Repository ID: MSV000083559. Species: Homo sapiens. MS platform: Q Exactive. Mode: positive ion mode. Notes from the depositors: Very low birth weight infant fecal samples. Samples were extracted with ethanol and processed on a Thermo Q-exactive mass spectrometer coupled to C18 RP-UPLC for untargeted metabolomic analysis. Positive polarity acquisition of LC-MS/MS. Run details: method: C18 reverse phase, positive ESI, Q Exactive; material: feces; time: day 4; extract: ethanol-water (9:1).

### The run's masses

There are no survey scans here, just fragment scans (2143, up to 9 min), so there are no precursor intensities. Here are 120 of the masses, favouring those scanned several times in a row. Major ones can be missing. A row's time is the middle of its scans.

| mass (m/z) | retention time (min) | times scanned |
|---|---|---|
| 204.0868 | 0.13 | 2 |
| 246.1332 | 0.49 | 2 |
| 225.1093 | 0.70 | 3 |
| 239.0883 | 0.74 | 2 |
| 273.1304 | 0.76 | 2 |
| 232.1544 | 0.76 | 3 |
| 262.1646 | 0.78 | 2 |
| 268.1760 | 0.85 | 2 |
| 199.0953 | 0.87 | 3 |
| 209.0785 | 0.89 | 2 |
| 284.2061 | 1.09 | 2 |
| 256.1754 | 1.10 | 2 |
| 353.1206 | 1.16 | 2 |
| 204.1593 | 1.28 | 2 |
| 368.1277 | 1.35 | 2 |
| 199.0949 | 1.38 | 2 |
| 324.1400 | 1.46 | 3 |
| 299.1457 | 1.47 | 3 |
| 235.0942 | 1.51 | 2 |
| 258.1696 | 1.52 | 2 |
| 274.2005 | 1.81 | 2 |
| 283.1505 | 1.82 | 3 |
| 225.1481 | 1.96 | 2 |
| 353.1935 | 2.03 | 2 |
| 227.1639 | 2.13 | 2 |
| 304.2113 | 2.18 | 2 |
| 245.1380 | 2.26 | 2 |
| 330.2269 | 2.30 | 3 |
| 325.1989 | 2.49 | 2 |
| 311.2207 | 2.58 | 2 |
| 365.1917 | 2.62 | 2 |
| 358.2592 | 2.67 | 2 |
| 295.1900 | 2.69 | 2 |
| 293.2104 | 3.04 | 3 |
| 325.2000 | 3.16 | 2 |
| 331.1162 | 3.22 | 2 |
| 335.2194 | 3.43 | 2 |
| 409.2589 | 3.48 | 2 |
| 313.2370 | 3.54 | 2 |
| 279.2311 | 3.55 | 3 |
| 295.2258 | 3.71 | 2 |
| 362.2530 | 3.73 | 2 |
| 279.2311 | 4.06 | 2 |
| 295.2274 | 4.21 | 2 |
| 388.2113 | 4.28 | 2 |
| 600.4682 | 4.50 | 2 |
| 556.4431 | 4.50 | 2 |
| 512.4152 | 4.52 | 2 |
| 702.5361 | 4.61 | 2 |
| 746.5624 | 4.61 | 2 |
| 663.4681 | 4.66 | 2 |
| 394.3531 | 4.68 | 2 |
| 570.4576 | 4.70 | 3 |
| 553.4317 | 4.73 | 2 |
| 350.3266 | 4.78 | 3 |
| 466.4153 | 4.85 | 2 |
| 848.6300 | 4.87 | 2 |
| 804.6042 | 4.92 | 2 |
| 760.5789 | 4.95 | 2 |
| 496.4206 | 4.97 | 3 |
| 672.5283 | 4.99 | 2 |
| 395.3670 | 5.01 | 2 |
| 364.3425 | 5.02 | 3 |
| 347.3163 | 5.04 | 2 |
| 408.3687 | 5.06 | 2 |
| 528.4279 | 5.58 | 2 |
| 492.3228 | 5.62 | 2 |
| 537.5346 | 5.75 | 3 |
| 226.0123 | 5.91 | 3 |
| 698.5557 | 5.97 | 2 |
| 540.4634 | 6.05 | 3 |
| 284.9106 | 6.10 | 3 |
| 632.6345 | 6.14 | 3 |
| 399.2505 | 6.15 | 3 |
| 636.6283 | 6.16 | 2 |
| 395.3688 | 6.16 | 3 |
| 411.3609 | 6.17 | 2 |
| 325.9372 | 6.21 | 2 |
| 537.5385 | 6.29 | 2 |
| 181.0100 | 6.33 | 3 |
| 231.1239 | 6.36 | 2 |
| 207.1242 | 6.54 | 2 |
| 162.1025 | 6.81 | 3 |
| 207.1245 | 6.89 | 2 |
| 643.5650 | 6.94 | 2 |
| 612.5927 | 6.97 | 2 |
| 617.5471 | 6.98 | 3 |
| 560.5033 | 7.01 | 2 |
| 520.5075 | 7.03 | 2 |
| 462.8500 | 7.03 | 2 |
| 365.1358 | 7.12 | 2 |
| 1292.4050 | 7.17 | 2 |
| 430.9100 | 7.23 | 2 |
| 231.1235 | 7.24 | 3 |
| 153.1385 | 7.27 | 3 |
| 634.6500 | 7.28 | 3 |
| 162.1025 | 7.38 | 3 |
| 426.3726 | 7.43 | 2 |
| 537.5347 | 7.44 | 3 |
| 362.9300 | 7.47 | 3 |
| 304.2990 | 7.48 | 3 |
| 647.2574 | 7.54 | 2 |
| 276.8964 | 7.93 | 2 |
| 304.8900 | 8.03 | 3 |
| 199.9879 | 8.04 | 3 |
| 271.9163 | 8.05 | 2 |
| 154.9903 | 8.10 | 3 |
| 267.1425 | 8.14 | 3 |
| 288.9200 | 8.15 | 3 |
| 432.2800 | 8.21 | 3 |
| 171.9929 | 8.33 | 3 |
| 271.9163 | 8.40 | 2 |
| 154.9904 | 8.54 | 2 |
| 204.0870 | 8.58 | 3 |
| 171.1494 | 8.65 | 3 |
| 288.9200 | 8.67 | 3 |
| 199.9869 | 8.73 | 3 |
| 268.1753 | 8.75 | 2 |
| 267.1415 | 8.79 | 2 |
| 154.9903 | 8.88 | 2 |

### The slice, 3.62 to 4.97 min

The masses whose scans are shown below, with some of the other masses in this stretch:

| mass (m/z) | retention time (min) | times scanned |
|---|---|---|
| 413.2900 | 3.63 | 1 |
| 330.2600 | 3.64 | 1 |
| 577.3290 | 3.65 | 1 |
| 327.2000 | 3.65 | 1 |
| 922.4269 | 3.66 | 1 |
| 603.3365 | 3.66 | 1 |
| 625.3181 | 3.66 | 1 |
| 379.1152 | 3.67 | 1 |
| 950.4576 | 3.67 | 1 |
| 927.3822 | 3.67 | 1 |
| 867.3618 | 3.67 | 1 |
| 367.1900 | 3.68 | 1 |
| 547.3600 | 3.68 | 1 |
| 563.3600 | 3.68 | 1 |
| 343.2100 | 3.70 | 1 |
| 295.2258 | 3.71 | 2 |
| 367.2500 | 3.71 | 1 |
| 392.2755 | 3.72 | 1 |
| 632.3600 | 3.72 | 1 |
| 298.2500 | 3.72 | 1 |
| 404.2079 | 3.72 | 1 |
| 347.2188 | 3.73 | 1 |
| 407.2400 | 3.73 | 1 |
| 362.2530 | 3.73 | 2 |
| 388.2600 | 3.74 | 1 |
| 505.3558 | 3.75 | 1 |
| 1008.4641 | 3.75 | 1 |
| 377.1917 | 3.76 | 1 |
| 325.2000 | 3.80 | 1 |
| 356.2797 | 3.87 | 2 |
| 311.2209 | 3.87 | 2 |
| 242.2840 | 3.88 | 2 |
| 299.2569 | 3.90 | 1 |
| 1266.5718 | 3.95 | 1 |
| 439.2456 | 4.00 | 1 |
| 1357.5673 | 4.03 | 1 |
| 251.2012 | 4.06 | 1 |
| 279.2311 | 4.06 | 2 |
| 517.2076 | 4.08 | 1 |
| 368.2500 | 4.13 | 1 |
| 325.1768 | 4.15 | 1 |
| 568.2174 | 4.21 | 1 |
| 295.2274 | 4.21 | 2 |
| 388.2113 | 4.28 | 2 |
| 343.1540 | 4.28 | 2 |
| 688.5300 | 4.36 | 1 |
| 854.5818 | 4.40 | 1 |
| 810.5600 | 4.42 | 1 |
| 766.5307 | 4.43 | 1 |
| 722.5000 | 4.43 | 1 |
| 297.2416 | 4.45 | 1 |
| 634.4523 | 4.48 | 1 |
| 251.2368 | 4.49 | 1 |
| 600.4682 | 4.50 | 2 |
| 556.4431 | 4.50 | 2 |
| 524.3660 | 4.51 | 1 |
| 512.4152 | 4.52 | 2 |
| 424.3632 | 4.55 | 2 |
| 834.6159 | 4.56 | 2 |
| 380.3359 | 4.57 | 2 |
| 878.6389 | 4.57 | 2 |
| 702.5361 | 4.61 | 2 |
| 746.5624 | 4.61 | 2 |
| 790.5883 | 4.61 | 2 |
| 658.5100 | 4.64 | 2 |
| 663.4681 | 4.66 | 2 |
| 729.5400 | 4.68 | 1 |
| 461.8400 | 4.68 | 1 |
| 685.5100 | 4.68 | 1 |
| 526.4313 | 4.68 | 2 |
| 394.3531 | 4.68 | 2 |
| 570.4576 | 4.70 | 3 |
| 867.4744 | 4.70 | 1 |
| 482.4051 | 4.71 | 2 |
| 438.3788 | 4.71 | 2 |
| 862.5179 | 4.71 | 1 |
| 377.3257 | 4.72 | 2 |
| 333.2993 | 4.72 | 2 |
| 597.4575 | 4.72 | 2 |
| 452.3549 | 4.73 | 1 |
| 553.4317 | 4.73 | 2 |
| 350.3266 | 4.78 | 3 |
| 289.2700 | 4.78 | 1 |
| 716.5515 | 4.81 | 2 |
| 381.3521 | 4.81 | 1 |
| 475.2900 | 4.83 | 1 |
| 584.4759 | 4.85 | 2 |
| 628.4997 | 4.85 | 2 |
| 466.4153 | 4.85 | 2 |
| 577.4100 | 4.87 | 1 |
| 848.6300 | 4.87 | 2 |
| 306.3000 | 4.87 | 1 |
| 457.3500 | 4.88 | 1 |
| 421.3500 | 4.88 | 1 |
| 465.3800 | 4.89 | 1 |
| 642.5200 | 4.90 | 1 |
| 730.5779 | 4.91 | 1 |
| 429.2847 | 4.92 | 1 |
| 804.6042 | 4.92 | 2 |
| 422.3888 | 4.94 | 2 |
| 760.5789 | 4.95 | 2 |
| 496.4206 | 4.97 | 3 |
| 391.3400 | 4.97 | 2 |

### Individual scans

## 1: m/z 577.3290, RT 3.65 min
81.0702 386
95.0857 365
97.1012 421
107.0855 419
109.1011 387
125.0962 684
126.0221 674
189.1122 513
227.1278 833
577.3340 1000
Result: Small ions: 109.1011 C8H13+, 107.0855 C8H11+, 97.1012 C7H13+, 95.0857 C7H11+, 81.0702 C6H9+. Tentative formulas, best first: C32H50O7P+, score 0.33.

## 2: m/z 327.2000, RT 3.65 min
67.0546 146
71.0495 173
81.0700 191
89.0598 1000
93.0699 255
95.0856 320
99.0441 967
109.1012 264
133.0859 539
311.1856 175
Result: [M+H]+ of C14H30O8, probably heptaethylene glycol, OCCOCCOCCOCCOCCOCCOCCO. Estimated probability 0.79.
Fragment ions:
  133.0859: C6H13O3+ (C8H18O5 lost)
  109.1012: C8H13+
  99.0441: C5H7O2+
  95.0856: C7H11+
  93.0699: C7H9+
  89.0598: C4H9O2+
  81.0700: C6H9+
  71.0495: C4H7O+
  67.0546: C5H7+
Possible structures for C14H30O8 [M+H]+ (probability):
  79% heptaethylene glycol, OCCOCCOCCOCCOCCOCCOCCO
  21% something else

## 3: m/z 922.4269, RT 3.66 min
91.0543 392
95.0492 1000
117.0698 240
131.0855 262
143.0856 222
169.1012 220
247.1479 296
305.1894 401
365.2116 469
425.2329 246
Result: Small ions: 169.1012 C13H13+, 143.0856 C11H11+, 131.0855 C10H11+, 117.0698 C9H9+, 91.0543 C7H7+.

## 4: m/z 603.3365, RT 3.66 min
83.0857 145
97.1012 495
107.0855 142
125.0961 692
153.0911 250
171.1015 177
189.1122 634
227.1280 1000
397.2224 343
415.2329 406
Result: Ion formula probably C30H51O12+.
Fragment ions:
  415.2329: C21H35O8+ (C9H16O4 lost)
  397.2224: C21H33O7+
  227.1280: C12H19O4+
  189.1122: C9H17O4+
  171.1015: C9H15O3+
  153.0911: C9H13O2+
  125.0961: C8H13O+
  107.0855: C8H11+
  97.1012: C7H13+
  83.0857: C6H11+

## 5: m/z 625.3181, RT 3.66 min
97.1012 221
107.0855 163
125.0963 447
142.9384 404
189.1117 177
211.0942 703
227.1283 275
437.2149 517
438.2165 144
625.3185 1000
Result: Ion formula probably C30H50NaO12+.
Fragment ions:
  625.3185: C30H50NaO12+ precursor
  227.1283: C12H19O4+
  211.0942: C9H16NaO4+
  189.1117: C9H17O4+
  125.0963: C8H13O+
  107.0855: C8H11+
  97.1012: C7H13+

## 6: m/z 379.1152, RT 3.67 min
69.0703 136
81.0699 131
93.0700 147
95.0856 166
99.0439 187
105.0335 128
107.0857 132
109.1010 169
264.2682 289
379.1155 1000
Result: Ion formula probably C20H20NaO6+. Estimated probability 0.56.
Fragment ions:
  379.1155: C20H20NaO6+ precursor
  109.1010: C8H13+
  107.0857: C8H11+
  105.0335: C7H5O+
  99.0439: C5H7O2+
  95.0856: C7H11+
  93.0700: C7H9+
  81.0699: C6H9+
  69.0703: C5H9+

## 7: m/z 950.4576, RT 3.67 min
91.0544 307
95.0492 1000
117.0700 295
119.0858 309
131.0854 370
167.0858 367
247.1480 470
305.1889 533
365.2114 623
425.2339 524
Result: Small ions: 131.0854 C10H11+, 119.0858 C9H11+, 117.0700 C9H9+, 91.0544 C7H7+.

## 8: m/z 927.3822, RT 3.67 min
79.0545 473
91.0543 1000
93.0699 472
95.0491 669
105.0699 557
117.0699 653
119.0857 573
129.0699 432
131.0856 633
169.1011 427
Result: Small ions: 169.1011 C13H13+, 131.0856 C10H11+, 129.0699 C10H9+, 119.0857 C9H11+, 117.0699 C9H9+, 105.0699 C8H9+, 93.0699 C7H9+, 91.0543 C7H7+, 79.0545 C6H7+.

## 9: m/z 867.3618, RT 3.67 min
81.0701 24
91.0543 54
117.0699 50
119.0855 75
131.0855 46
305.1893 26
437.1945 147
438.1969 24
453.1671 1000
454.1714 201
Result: Small ions: 119.0855 C9H11+, 117.0699 C9H9+, 91.0543 C7H7+.

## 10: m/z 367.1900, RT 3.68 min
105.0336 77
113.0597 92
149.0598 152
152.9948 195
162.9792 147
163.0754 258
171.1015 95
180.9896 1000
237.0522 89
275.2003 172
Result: C16H32O7P+; most likely C16H31O7P as [M+H]+. No structure assigned. Estimated probability 0.88.
Fragment ions:
  237.0522: C8H14O6P+ (C8H18O lost)
  180.9896: C4H6O6P+ (C12H26O lost)
  171.1015: C9H15O3+ (C7H17O4P lost)
  163.0754: C10H11O2+
  162.9792: C4H4O5P+
  152.9948: C3H6O5P+
  149.0598: C9H9O2+
  113.0597: C6H9O2+
  105.0336: C7H5O+

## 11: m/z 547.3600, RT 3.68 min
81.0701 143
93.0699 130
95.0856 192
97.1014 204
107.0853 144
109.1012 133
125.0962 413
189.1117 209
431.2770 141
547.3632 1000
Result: Ion formula probably C30H52NaO7+. This spectrum alone may not be enough to confirm it. Estimated probability 0.56.
Fragment ions:
  547.3632: C30H52NaO7+ precursor
  431.2770: C24H40NaO5+ (C6H12O2 lost)
  189.1117: C9H17O4+
  125.0962: C8H13O+
  109.1012: C8H13+
  107.0853: C8H11+
  97.1014: C7H13+
  95.0856: C7H11+
  93.0699: C7H9+
  81.0701: C6H9+

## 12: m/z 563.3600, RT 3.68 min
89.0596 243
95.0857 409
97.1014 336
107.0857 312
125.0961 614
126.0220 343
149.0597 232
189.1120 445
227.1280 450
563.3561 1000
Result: Small ions: 107.0857 C8H11+, 97.1014 C7H13+, 95.0857 C7H11+, 89.0596 C4H9O2+.

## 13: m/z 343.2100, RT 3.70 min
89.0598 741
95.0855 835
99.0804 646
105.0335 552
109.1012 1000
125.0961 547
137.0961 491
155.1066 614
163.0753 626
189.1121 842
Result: C18H31O6+; most likely C18H30O6 as [M+H]+. No structure assigned. Estimated probability 0.86.
Fragment ions:
  189.1121: C9H17O4+ (C9H14O2 lost)
  163.0753: C10H11O2+
  155.1066: C9H15O2+ (C9H16O4 lost)
  137.0961: C9H13O+
  125.0961: C8H13O+
  109.1012: C8H13+
  105.0335: C7H5O+
  99.0804: C6H11O+
  95.0855: C7H11+
  89.0598: C4H9O2+

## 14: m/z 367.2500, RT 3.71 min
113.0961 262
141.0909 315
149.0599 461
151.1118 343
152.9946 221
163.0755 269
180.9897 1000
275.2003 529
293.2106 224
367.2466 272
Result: C21H35O5+; most likely C21H34O5 as [M+H]+. No structure assigned. This scan alone may not settle the call. Estimated probability 0.75.
Fragment ions:
  367.2466: C21H35O5+ precursor
  293.2106: C18H29O3+ (C3H6O2 lost)
  275.2003: C18H27O2+ (C3H8O3 lost)
  163.0755: C10H11O2+
  151.1118: C10H15O+
  149.0599: C9H9O2+
  141.0909: C8H13O2+
  113.0961: C7H13O+

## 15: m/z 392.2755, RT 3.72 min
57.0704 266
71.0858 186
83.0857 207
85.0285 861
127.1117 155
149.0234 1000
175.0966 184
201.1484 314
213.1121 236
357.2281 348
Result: Ion formula probably C21H39NNaO4+. This ion alone may not settle the call. Estimated probability 0.50.
Fragment ions:
  213.1121: C11H17O4+ (C10H22NNa lost)
  201.1484: C11H21O3+ (C10H18NNaO lost)
  175.0966: C8H15O4+
  127.1117: C8H15O+
  85.0285: C4H5O2+
  83.0857: C6H11+
  71.0858: C5H11+
  57.0704: C4H9+

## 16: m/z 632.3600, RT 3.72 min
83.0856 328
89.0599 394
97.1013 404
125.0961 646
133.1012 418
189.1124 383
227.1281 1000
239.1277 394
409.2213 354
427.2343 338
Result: Small ions: 133.1012 C10H13+, 97.1013 C7H13+, 89.0599 C4H9O2+, 83.0856 C6H11+.

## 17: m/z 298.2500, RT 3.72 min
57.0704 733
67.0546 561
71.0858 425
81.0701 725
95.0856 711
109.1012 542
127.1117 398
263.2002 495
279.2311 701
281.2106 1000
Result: Small ions: 109.1012 C8H13+, 95.0856 C7H11+, 81.0701 C6H9+, 71.0858 C5H11+, 67.0546 C5H7+, 57.0704 C4H9+. Tentative formulas, best first: C16H32N3O2+, score 0.09.

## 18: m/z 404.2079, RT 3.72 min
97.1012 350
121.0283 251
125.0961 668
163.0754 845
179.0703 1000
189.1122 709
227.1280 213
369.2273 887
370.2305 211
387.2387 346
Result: Ion formula probably C22H30NO6+. This scan alone may not settle the call. Estimated probability 0.68.
Fragment ions:
  227.1280: C12H19O4+ (C10H11NO2 lost)
  189.1122: C9H17O4+
  179.0703: C10H11O3+
  163.0754: C10H11O2+
  125.0961: C8H13O+
  121.0283: C7H5O2+
  97.1012: C7H13+

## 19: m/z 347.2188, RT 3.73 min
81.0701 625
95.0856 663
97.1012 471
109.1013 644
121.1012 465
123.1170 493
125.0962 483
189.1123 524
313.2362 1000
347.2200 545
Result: C19H32NaO4+; most likely C19H32O4 as [M+Na]+. No structure assigned. This scan alone may not settle the call. Estimated probability 0.74.
Fragment ions:
  347.2200: C19H32NaO4+ precursor
  189.1123: C9H17O4+ (C10H15Na lost)
  125.0962: C8H13O+
  123.1170: C9H15+
  121.1012: C9H13+
  109.1013: C8H13+
  97.1012: C7H13+
  95.0856: C7H11+
  81.0701: C6H9+

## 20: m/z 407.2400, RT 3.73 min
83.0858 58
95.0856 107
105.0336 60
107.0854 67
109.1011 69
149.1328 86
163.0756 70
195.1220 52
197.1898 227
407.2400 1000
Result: Ion formula probably C21H36NaO6+. Estimated probability 0.64.
Fragment ions:
  407.2400: C21H36NaO6+ precursor
  197.1898: C13H25O+
  195.1220: C8H19O5+
  163.0756: C10H11O2+
  149.1328: C11H17+
  109.1011: C8H13+
  107.0854: C8H11+
  105.0336: C7H5O+
  95.0856: C7H11+
  83.0858: C6H11+

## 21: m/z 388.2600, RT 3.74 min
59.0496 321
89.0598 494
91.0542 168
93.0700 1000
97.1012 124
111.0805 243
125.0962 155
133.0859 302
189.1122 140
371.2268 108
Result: Ion formula probably C22H34N3O3+. This ion alone may not settle the call. Estimated probability 0.60.
Fragment ions:
  125.0962: C8H13O+
  111.0805: C7H11O+
  97.1012: C7H13+
  93.0700: C7H9+
  91.0542: C7H7+
  59.0496: C3H7O+

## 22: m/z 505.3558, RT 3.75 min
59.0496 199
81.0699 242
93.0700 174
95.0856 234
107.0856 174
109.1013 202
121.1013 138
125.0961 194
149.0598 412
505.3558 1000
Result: Small ions: 121.1013 C9H13+, 109.1013 C8H13+, 107.0856 C8H11+, 95.0856 C7H11+, 93.0700 C7H9+, 81.0699 C6H9+, 59.0496 C3H7O+. Tentative formulas, best first: C27H53O6S+, score 0.25.

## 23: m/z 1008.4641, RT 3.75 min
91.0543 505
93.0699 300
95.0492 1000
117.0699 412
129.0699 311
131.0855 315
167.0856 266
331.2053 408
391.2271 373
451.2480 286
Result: Small ions: 131.0855 C10H11+, 129.0699 C10H9+, 117.0699 C9H9+, 93.0699 C7H9+, 91.0543 C7H7+.

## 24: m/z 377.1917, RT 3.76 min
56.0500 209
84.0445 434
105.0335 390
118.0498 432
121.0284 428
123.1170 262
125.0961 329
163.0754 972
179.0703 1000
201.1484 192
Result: Small ions: 123.1170 C9H15+, 118.0498 C4H8NO3+, 84.0445 C4H6NO+, 56.0500 C3H6N+.

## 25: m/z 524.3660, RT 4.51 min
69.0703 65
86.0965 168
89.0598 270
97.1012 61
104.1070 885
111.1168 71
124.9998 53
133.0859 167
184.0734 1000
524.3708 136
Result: Small ions: 111.1168 C8H15+, 104.1070 C5H14NO+, 97.1012 C7H13+, 89.0598 C4H9O2+, 86.0965 C5H12N+, 69.0703 C5H9+.

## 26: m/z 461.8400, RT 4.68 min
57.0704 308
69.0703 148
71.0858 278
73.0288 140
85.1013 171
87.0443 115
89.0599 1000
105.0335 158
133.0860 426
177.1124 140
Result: Small ions: 89.0599 C4H9O2+, 87.0443 C4H7O2+, 85.1013 C6H13+, 73.0288 C3H5O2+, 71.0858 C5H11+, 69.0703 C5H9+, 57.0704 C4H9+.

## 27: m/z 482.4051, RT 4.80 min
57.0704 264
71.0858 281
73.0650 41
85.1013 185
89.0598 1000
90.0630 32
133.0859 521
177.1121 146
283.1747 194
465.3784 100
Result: C25H56NO7+; most likely C25H52O7 as [M+NH4]+. No structure assigned. Estimated probability 1.00. Class: Organooxygen compounds.
Fragment ions:
  465.3784: C25H53O7+ (NH3 lost)
  283.1747: C12H27O7+ (C13H29N lost)
  85.1013: C6H13+
  73.0650: C4H9O+
  71.0858: C5H11+
  57.0704: C4H9+

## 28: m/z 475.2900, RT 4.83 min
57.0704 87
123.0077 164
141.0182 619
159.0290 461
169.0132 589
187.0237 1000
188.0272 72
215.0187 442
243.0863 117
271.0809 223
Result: C24H43O9+; most likely C24H42O9 as [M+H]+. No structure assigned. Estimated probability 0.95. Class: Carboxylic acids and derivatives.
Fragment ions:
  243.0863: C11H15O6+
  215.0187: C8H7O7+
  187.0237: C7H7O6+
  169.0132: C7H5O5+
  159.0290: C6H7O5+
  141.0182: C6H5O4+
  57.0704: C4H9+

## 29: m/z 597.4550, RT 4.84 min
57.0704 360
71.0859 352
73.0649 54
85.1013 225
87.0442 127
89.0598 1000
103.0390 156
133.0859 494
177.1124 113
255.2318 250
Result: C31H65O10+; most likely C31H64O10 as [M+H]+. No structure assigned. Estimated probability 0.97.
Fragment ions:
  255.2318: C16H31O2+
  177.1124: C8H17O4+
  133.0859: C6H13O3+
  103.0390: C4H7O3+
  89.0598: C4H9O2+
  87.0442: C4H7O2+
  85.1013: C6H13+
  73.0649: C4H9O+
  71.0859: C5H11+
  57.0704: C4H9+
Possible structures for C31H64O10 [M+H]+ (probability):
  29% CCCCCCCCCCCCCOCCOCCOCCOCCOCCOCCOCCOCCOCCO
  6% CC(C)CCCCCCCCCCOCCOCCOCCOCCOCCOCCOCCOCCOCCO
  3% CCCCCCCCCCC(C)COCCOCCOCCOCCOCCOCCOCCOCCOCCO
  62% something else

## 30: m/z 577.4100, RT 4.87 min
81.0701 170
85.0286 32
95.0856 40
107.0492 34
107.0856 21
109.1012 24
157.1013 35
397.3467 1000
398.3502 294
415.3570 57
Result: C34H57O7+; most likely C34H56O7 as [M+H]+. No structure assigned. Estimated probability 0.96. Class: Steroids and steroid derivatives.
Fragment ions:
  415.3570: C28H47O2+ (C6H10O5 lost)
  397.3467: C28H45O+ (C6H12O6 lost)
  95.0856: C7H11+
  81.0701: C6H9+
Possible structures for C34H56O7 [M+H]+ (probability):
  11% CC(C)C(C)CCC(C)C1CCC2C3C(=O)C=C4CC(OC5OC(CO)C(O)C(O)C5O)CCC4(C)C3CCC12C (in silico)
  4% CC(C)C(C)CCC(C)C1CCC2C3CC=C4CC(OC5OC(CO)C(O)C(O)C5O)CCC4(C)C3C(=O)CC12C
  85% something else

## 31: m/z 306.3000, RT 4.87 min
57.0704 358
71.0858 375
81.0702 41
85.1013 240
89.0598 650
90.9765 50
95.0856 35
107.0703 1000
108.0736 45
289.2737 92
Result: C17H40NO3+; most likely C17H36O3 as [M+NH4]+. No structure assigned. Estimated probability 0.98. Class: Organooxygen compounds.
Fragment ions:
  289.2737: C17H37O3+ (NH3 lost)
  107.0703: C4H11O3+ (C13H29N lost)
  85.1013: C6H13+
  81.0702: C6H9+
  71.0858: C5H11+
  57.0704: C4H9+
Possible structures for C17H36O3 [M+NH4]+ (probability):
  17% 2-(2-tridecoxyethoxy)ethanol, CCCCCCCCCCCCCOCCOCCO
  83% something else

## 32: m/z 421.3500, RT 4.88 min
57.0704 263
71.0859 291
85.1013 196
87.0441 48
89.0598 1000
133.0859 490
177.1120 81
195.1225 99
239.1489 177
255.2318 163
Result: Level 3: related to the [M+H]+ ion of Laureth-5, CCCCCCCCCCCCOCCOCCOCCOCCOCCO, with +CH2 (+14.0157 Da). Ion C23H49O6+, neutral C23H48O6. Likely change: one more CH2 (methylated form or homolog). The scaffold is a hypothesis.
Fragment ions:
  239.1489: C10H23O6+ (C13H26 lost)
  195.1225: C8H19O5+
  87.0441: C4H7O2+
  85.1013: C6H13+
  71.0859: C5H11+
  57.0704: C4H9+

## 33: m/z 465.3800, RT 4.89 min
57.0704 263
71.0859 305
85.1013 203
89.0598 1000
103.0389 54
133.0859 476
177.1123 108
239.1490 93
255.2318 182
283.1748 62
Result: C25H53O7+; most likely C25H52O7 as [M+H]+. No structure assigned. Estimated probability 0.96. Class: Organooxygen compounds.
Fragment ions:
  283.1748: C12H27O7+ (C13H26 lost)
  255.2318: C16H31O2+
  239.1490: C10H23O6+
  103.0389: C4H7O3+
  85.1013: C6H13+
  71.0859: C5H11+
  57.0704: C4H9+

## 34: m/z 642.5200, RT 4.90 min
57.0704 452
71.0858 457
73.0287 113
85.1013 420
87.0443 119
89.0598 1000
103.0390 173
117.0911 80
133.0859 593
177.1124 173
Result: C33H72NO10+; most likely C33H68O10 as [M+NH4]+. No structure assigned. Estimated probability 0.99. Class: Organooxygen compounds.
Fragment ions:
  177.1124: C8H17O4+
  133.0859: C6H13O3+
  117.0911: C6H13O2+
  103.0390: C4H7O3+
  89.0598: C4H9O2+
  87.0443: C4H7O2+
  85.1013: C6H13+
  73.0287: C3H5O2+
  71.0858: C5H11+
  57.0704: C4H9+

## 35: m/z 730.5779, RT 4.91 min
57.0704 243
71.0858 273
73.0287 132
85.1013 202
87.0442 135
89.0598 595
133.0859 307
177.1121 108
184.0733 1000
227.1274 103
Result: Precursor ion composition C41H81NO7P+; no structure assigned.
Fragment ions:
  227.1274: C12H19O4+
  184.0733: C5H15NO4P+
  87.0442: C4H7O2+
  85.1013: C6H13+
  73.0287: C3H5O2+
  71.0858: C5H11+
  57.0704: C4H9+

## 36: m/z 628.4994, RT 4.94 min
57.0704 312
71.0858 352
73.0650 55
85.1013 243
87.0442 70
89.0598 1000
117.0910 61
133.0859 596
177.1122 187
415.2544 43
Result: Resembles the [M+NH4]+ spectrum of Polidocanol (CCCCCCCCCCCCOCCOCCOCCOCCOCCOCCOCCOCCOCCO, m/z 600.4681); the precursor differs by +C2H4. Formula C32H66O10, [M+NH4]+. Probably C2H4 more (chain two carbons longer, or two methyls); the site is not known.
Fragment ions:
  415.2544: C18H39O10+
  177.1122: C8H17O4+
  133.0859: C6H13O3+
  117.0910: C6H13O2+
  89.0598: C4H9O2+
  87.0442: C4H7O2+
  85.1013: C6H13+
  73.0650: C4H9O+
  71.0858: C5H11+
  57.0704: C4H9+

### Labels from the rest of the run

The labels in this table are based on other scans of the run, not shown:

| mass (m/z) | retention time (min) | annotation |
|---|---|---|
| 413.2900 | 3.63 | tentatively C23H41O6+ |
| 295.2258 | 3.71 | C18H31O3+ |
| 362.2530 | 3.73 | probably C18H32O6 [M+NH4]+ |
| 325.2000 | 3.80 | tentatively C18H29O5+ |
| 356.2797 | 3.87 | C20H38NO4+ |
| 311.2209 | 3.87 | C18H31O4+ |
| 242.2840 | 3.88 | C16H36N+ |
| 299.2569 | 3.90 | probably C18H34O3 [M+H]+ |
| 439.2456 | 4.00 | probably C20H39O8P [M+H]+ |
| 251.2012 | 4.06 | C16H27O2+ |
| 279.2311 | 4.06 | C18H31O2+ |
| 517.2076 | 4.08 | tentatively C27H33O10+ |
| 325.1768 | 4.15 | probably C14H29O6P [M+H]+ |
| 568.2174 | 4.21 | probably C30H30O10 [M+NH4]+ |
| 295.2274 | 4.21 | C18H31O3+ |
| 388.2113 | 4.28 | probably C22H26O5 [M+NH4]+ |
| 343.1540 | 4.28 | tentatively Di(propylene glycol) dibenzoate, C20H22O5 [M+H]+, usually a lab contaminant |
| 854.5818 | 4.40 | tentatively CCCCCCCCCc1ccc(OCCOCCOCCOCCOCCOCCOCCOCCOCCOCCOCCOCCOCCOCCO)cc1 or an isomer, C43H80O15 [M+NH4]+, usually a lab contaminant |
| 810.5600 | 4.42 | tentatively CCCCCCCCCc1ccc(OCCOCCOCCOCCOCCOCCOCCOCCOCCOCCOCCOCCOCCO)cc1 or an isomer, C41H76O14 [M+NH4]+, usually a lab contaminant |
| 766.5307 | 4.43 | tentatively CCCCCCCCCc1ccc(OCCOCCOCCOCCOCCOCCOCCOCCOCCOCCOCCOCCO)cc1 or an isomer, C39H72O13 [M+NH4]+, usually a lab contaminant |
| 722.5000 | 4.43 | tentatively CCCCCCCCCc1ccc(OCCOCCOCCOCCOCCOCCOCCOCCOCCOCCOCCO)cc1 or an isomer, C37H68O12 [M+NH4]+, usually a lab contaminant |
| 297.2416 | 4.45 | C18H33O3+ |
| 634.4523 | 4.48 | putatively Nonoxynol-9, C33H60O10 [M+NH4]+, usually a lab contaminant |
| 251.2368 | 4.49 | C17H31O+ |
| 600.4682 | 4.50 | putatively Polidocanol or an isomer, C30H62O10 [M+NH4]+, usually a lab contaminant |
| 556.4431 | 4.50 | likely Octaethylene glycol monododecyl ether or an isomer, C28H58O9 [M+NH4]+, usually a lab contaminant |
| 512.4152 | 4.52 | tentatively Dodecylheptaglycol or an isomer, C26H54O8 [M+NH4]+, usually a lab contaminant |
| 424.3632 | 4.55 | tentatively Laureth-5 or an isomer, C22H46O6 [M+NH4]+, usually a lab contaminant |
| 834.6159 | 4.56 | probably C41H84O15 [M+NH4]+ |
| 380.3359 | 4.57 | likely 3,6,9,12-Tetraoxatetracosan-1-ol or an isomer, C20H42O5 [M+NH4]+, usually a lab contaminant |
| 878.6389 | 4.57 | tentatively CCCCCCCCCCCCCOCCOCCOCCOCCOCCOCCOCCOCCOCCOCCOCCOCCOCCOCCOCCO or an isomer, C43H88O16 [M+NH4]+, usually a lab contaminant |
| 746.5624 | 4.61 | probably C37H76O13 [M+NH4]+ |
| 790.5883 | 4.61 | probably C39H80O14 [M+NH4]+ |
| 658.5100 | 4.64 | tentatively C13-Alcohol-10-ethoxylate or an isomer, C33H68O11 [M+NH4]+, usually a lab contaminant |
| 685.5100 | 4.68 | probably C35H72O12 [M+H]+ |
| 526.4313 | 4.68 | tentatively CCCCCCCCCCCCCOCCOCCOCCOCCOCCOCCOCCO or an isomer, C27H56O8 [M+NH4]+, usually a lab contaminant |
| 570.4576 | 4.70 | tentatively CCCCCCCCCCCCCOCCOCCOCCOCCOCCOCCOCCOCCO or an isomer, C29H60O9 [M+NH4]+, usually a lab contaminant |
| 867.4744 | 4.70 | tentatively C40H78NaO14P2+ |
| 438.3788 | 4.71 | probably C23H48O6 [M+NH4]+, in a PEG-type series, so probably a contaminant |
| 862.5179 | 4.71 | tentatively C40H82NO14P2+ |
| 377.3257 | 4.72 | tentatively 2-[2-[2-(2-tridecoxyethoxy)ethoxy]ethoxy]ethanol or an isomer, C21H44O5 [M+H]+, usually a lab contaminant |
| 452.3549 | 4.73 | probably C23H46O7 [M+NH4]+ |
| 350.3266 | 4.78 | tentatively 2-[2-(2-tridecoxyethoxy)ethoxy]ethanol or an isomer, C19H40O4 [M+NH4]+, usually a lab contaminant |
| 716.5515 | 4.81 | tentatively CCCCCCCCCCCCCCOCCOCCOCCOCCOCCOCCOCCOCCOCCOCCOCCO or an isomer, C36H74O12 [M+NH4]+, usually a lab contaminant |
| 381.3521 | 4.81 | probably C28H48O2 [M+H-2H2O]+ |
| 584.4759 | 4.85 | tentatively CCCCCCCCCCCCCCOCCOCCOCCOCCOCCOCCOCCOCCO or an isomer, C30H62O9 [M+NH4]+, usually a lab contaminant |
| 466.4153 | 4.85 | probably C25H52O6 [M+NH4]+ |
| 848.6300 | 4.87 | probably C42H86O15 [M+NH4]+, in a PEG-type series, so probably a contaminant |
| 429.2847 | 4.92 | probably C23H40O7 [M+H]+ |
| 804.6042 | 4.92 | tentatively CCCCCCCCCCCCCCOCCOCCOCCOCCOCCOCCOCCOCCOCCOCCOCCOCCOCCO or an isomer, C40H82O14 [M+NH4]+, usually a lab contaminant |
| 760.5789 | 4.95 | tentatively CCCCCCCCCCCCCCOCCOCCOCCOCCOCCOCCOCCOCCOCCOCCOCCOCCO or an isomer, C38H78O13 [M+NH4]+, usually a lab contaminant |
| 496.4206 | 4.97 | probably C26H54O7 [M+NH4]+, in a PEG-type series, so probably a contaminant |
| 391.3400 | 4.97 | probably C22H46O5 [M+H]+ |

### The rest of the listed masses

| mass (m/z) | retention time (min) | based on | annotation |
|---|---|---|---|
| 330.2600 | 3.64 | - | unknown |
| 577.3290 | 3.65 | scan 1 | unknown |
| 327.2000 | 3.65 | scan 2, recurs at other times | likely heptaethylene glycol, C14H30O8 [M+H]+, usually a lab contaminant (perhaps background, or a peak's tail) |
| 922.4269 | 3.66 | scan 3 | unknown |
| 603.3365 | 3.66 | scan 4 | tentatively C30H51O12+ |
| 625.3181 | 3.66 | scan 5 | tentatively C30H50NaO12+ |
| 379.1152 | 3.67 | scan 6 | tentatively C20H20NaO6+ |
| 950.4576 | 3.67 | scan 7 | unknown |
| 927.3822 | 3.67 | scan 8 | unknown |
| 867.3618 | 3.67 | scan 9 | unknown |
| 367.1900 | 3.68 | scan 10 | probably C16H31O7P [M+H]+ |
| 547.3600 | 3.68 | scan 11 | tentatively C30H52NaO7+ |
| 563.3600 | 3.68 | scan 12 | unknown |
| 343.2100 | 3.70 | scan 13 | probably C18H30O6 [M+H]+ |
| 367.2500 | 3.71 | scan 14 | probably C21H34O5 [M+H]+ |
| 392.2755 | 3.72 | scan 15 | tentatively C21H39NNaO4+ |
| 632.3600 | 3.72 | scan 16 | unknown |
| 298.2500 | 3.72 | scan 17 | unknown |
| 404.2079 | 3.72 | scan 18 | tentatively C22H30NO6+ |
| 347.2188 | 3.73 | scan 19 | probably C19H32O4 [M+Na]+ |
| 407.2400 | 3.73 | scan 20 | tentatively C21H36NaO6+ |
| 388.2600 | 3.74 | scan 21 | tentatively C22H34N3O3+ |
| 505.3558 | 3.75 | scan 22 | unknown |
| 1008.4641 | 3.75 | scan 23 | unknown |
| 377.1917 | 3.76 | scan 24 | unknown |
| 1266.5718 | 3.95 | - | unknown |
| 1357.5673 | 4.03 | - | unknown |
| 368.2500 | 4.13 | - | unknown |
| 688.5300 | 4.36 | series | likely an ethoxylated polymer, one of a series with steps of C2H4O |
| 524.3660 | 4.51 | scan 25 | unknown |
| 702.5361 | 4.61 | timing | probably [M+NH4]+ of the molecule that gives 685.5100 (C35H72O12) |
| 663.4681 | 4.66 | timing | probably [M+Na]+ of the molecule that gives 658.5100 (tentatively C13-Alcohol-10-ethoxylate or an isomer), usually a lab contaminant |
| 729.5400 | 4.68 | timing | probably [M+H]+ of the molecule that gives 746.5624 (C37H76O13) |
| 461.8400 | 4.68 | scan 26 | unknown |
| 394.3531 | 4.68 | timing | probably [M+NH4]+ of the molecule that gives 377.3257 (C21H44O5), usually a lab contaminant |
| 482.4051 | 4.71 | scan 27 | probably C25H52O7 [M+NH4]+, in a PEG-type series, so probably a contaminant |
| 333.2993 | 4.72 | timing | probably [M+H]+ of the molecule that gives 350.3266 (tentatively 2-[2-(2-tridecoxyethoxy)ethoxy]ethanol or an isomer), usually a lab contaminant |
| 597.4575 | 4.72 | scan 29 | probably C31H64O10 [M+H]+ |
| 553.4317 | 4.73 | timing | probably [M+H]+ of the molecule that gives 570.4576 (tentatively CCCCCCCCCCCCCOCCOCCOCCOCCOCCOCCOCCOCCO or an isomer), usually a lab contaminant |
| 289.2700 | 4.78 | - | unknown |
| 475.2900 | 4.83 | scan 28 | probably C24H42O9 [M+H]+ |
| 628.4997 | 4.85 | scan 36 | probably C32H66O10 [M+NH4]+, in a PEG-type series, so probably a contaminant |
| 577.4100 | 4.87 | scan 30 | probably C34H56O7 [M+H]+ |
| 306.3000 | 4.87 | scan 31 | probably C17H36O3 [M+NH4]+, in a PEG-type series, so probably a contaminant |
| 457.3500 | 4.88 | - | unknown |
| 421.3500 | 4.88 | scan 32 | probably C23H48O6 [M+H]+ |
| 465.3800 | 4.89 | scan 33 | probably C25H52O7 [M+H]+ |
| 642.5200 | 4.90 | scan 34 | probably C33H68O10 [M+NH4]+ |
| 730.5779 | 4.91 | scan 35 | C41H81NO7P+ |
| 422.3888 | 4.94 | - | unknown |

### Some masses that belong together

- At 4.61 min, 2 masses probably come from one molecule, C37H76O13: 746.5624 [M+NH4]+ and 729.5400 [M+H]+.
- At 4.64 min, 2 masses probably come from one molecule, tentatively C13-Alcohol-10-ethoxylate or an isomer (C33H68O11), usually a lab contaminant: 658.5100 [M+NH4]+ and 663.4681 [M+Na]+.
- At 4.68 min, 2 masses probably come from one molecule, C35H72O12: 685.5100 [M+H]+ and 702.5361 [M+NH4]+.
- At 4.70 min, 2 masses probably come from one molecule, tentatively CCCCCCCCCCCCCOCCOCCOCCOCCOCCOCCOCCOCCO or an isomer (C29H60O9), usually a lab contaminant: 570.4576 [M+NH4]+ and 553.4317 [M+H]+.
- At 4.72 min, 2 masses probably come from one molecule, tentatively 2-[2-[2-(2-tridecoxyethoxy)ethoxy]ethoxy]ethanol or an isomer (C21H44O5), usually a lab contaminant: 377.3257 [M+H]+ and 394.3531 [M+NH4]+.
- At 4.78 min, 2 masses probably come from one molecule, tentatively 2-[2-(2-tridecoxyethoxy)ethoxy]ethanol or an isomer (C19H40O4), usually a lab contaminant: 350.3266 [M+NH4]+ and 333.2993 [M+H]+.